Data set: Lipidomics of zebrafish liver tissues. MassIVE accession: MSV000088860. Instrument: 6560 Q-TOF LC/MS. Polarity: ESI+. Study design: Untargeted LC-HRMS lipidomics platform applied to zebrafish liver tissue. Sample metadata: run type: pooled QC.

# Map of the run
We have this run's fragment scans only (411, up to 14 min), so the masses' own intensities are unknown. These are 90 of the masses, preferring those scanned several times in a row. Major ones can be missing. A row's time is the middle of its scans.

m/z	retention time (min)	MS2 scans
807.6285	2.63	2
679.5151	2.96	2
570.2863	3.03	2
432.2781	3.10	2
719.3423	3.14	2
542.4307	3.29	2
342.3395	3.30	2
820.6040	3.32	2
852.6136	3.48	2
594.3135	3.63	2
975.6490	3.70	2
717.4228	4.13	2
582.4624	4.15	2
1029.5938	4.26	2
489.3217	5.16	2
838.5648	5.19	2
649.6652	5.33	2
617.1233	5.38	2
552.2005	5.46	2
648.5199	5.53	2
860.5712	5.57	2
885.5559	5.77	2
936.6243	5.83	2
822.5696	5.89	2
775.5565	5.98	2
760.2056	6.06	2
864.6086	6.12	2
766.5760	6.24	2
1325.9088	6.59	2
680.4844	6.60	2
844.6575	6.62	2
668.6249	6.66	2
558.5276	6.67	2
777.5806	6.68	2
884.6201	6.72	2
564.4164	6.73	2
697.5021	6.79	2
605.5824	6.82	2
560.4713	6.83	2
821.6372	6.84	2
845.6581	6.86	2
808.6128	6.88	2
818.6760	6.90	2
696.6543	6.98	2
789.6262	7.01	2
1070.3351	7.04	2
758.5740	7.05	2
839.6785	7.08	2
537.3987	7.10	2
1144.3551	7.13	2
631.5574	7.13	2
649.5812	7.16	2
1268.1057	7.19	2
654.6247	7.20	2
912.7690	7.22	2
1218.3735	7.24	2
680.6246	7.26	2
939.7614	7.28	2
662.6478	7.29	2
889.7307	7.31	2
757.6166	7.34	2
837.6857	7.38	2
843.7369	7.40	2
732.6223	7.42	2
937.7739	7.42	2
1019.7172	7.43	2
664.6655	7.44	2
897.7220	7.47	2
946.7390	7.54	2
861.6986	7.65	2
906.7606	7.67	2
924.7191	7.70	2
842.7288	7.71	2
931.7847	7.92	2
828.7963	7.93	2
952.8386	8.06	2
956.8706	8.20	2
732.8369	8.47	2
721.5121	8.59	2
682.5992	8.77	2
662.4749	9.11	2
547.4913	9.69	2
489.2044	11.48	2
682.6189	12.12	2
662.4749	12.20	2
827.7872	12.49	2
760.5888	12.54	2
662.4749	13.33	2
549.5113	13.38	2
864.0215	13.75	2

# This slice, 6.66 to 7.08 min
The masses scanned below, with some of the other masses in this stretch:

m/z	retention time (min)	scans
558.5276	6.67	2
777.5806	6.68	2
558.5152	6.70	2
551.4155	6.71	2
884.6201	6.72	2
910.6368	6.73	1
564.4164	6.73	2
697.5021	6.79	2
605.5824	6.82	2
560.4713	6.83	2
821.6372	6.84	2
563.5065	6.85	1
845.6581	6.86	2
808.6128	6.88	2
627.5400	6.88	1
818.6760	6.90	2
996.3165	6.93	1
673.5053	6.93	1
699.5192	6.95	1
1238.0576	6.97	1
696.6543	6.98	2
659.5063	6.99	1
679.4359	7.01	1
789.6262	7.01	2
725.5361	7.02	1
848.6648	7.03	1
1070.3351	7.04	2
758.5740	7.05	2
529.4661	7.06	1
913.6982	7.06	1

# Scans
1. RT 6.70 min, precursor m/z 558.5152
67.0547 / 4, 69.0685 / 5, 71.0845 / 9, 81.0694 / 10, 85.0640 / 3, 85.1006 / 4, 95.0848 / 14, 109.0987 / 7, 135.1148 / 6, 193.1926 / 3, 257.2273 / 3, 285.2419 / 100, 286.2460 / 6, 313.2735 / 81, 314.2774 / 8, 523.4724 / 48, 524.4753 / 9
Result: The fragments point to diacylglycerol: DG 14:0_16:0, C33H64O5, [M+NH4]+.
Peak assignments:
  67.0547: C5H7+
  71.0845: C5H11+
  81.0694: C6H9+
  95.0848: C7H11+
  285.2419: C17H33O3+
  313.2735: C19H37O3+
  523.4724: C33H63O4+ (H2O + NH3 lost)

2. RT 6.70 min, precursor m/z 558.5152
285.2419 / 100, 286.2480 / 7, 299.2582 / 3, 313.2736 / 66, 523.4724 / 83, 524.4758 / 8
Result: Level 3: DG 14:0_16:0 | C33H64O5 | [M+NH4]+. The spectrum gives chain length, not branching or attachment site.
Peak assignments:
  285.2419: C17H33O3+
  313.2736: C19H37O3+
  523.4724: C33H63O4+ (H2O + NH3 lost)

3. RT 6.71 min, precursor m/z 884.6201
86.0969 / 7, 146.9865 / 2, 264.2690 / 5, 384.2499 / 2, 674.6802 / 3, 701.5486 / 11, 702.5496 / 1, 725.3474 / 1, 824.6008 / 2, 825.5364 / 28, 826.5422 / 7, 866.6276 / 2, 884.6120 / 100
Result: Ion C50H88NNaO8P+, likely [M+Na]+ of C50H88NO8P; structure open. Confidence 0.90. Class: Glycerophospholipids.
Peak assignments:
  86.0969: C5H12N+
  264.2690: C18H34N+
  825.5364: C47H79NaO8P+ (C3H9N lost)
  884.6120: C50H88NNaO8P+ precursor

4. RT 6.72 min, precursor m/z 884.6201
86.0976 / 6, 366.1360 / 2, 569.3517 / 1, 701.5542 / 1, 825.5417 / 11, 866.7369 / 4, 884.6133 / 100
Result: Best ion formula, uncertain: C50H88NNaO8P+. Confidence 0.59.
Peak assignments:
  825.5417: C47H79NaO8P+ (C3H9N lost)
  884.6133: C50H88NNaO8P+ precursor

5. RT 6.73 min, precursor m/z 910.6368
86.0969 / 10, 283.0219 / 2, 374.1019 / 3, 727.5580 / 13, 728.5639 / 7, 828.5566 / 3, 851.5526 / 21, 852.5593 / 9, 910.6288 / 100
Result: Ion C52H90NNaO8P+, likely [M+Na]+ of C52H90NO8P; structure open. Confidence 0.82. Class: Glycerophospholipids.
Peak assignments:
  86.0969: C5H12N+
  851.5526: C49H81NaO8P+ (C3H9N lost)
  852.5593: C49H82NaO8P+•
  910.6288: C52H90NNaO8P+ precursor

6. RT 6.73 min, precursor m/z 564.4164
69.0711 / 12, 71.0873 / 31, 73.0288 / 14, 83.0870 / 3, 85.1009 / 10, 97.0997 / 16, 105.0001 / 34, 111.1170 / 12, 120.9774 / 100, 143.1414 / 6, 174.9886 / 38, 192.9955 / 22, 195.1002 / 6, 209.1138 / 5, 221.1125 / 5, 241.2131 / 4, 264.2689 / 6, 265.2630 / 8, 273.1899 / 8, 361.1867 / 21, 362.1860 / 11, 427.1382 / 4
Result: Best ion formula, uncertain: C30H62NO4S2+. Another ion of the same compound would help confirm this. Confidence 0.74.
Peak assignments:
  73.0288: C3H5O2+
  85.1009: C6H13+
  105.0001: C3H5O2S+
  111.1170: C8H15+
  120.9774: C3H5OS2+
  174.9886: C6H7O2S2+
  195.1002: C11H15O3+
  264.2689: C18H34N+

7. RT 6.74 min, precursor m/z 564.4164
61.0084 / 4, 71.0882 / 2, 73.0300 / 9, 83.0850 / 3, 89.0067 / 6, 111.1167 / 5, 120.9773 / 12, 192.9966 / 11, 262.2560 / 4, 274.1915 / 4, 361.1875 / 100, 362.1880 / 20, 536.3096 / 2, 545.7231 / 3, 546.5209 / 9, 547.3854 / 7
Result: Best ion formula, uncertain: C30H62NO4S2+. Another ion of the same compound would help confirm this. Much of the strong signal is not assigned to this ion.

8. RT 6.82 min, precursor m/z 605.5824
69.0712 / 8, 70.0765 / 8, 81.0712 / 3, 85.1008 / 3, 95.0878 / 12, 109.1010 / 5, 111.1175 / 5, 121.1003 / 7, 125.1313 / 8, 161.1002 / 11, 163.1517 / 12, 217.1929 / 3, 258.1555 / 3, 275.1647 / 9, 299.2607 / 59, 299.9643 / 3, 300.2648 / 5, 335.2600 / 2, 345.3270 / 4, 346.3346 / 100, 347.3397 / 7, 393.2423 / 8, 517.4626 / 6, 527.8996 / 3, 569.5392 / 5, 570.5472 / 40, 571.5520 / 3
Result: By mass alone: 125.1313 C9H17+, 121.1003 C9H13+, 111.1175 C8H15+, 109.1010 C8H13+. No formula scored well. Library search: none.

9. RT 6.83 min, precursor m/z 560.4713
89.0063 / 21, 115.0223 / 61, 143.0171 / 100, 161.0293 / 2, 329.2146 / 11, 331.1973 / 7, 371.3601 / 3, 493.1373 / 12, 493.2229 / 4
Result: Best ion formula, uncertain: C32H66NO4S+. This scan alone may not settle the call.

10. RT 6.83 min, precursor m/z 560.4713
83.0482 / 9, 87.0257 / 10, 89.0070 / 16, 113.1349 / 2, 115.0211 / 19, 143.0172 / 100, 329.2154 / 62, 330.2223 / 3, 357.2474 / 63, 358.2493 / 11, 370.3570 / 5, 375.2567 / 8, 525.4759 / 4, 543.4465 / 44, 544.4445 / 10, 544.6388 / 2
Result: Best ion formula, uncertain: C32H66NO4S+. This scan alone may not settle the call.

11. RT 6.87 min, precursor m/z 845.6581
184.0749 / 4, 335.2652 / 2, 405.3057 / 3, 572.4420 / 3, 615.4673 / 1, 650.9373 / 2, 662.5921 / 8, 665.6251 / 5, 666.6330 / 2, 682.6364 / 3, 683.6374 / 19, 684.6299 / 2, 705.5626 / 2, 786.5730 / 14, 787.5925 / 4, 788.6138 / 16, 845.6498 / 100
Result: Tentatively the lipid SM 43:4;O2 (C48H91N2O6P, [M+Na]+). Confidence 0.56.
Peak assignments:
  184.0749: C12H10NO+
  335.2652: C18H36N2NaO2+
  405.3057: C22H42N2NaO3+
  665.6251: C46H81O2+
  705.5626: C40H79N2NaO4P+
  786.5730: C45H82NNaO6P+ (C3H9N lost)
  787.5925: C46H85NaO6P+ (C2H6N2 lost)
  845.6498: C48H91N2NaO6P+ precursor

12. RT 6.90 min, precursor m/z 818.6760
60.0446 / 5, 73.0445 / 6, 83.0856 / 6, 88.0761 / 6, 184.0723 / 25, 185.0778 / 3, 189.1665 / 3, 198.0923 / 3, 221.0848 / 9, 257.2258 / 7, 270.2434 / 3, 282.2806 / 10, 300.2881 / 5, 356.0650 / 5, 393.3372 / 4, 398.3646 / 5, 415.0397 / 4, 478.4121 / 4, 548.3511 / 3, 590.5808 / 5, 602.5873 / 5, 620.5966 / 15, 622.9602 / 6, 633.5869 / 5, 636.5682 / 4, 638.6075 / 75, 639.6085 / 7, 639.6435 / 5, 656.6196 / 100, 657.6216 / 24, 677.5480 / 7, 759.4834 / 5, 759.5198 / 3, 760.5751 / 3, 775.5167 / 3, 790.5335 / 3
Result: Ion C46H92NO10+, likely [M+H]+ of C46H91NO10; structure open. Confidence 0.95. Class: Sphingolipids.
Peak assignments:
  60.0446: C2H6NO+
  83.0856: C6H11+
  88.0761: C4H10NO+
  257.2258: C19H29+
  282.2806: C18H36NO+
  300.2881: C18H38NO2+
  393.3372: C25H45O3+
  398.3646: C24H48NO3+
  478.4121: C26H56NO6+
  620.5966: C40H78NO3+
  638.6075: C40H80NO4+
  639.6435: C45H83O+
  656.6196: C40H82NO5+

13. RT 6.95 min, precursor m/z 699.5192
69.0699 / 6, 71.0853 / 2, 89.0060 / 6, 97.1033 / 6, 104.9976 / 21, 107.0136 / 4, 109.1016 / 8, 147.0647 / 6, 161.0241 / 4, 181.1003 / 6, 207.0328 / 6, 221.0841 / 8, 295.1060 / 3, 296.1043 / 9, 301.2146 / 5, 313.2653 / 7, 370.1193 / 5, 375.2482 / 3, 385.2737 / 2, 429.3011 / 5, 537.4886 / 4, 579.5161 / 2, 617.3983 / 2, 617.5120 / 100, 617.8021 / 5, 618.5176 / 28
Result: By mass alone: 109.1016 C8H13+, 69.0699 C5H9+. No formula scored well. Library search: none.

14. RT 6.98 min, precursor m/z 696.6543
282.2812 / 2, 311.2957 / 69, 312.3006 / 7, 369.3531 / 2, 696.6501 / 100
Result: Best ion formula, uncertain: C43H86NO5+. Confidence 0.85.
Peak assignments:
  311.2957: C20H39O2+
  696.6501: C43H86NO5+ precursor

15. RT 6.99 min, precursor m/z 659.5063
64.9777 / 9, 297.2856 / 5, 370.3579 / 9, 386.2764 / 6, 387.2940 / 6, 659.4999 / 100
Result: Best ion formula, uncertain: C39H72KO5+.
Peak assignments:
  64.9777: C2H2K+
  370.3579: C27H46+•
  659.4999: C39H72KO5+ precursor

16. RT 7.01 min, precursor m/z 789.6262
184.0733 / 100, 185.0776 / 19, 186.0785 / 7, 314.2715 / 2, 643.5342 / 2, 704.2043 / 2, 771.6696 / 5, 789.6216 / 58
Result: Probably PC 36:1, C44H86NO8P, as [M+H]+. The selected precursor is its M+1 isotope peak. Confidence 0.85.

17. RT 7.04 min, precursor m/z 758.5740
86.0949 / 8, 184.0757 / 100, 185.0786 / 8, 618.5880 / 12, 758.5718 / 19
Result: Probably PC 34:2, C42H80NO8P, as [M+H]+. Confidence 0.77.
Peak assignments:
  184.0757: C12H10NO+
  758.5718: C42H81NO8P+ precursor

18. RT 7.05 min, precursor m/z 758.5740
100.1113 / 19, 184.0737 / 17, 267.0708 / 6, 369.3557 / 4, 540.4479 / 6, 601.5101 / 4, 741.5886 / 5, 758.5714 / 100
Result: Fragments are those of a phosphatidylcholine. Mass fits PC 34:2, C42H80NO8P, as [M+H]+. Sum composition; the individual chains are not resolved.
Peak assignments:
  100.1113: C6H14N+
  184.0737: C5H15NO4P+
  758.5714: C42H81NO8P+ precursor

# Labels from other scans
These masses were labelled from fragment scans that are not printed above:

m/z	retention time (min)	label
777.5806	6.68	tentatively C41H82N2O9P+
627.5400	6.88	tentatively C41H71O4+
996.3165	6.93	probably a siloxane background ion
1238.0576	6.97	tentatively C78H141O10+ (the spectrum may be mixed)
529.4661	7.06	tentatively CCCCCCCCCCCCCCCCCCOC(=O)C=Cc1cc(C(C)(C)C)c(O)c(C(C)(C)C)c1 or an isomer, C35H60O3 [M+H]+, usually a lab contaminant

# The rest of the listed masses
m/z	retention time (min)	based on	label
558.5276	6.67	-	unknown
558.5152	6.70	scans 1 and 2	DG 14:0_16:0, C33H64O5 [M+NH4]+
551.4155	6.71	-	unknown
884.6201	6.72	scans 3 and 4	probably C50H88NO8P [M+Na]+
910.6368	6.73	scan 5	probably C52H90NO8P [M+Na]+
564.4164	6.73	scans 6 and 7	tentatively C30H62NO4S2+
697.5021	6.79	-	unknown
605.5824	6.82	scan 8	unknown
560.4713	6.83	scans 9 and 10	tentatively C32H66NO4S+
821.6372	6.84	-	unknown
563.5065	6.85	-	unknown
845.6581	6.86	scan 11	tentatively SM 43:4;O2, C48H91N2O6P [M+Na]+
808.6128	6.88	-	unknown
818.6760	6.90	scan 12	probably C46H91NO10 [M+H]+
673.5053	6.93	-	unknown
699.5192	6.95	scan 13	unknown
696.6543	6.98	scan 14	tentatively C43H86NO5+
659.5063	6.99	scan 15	tentatively C39H72KO5+
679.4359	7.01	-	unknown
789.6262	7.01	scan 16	perhaps an isotope peak of C44H87NO8P+
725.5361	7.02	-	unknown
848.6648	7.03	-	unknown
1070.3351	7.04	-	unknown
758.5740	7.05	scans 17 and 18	likely PC 34:2, C42H80NO8P [M+H]+
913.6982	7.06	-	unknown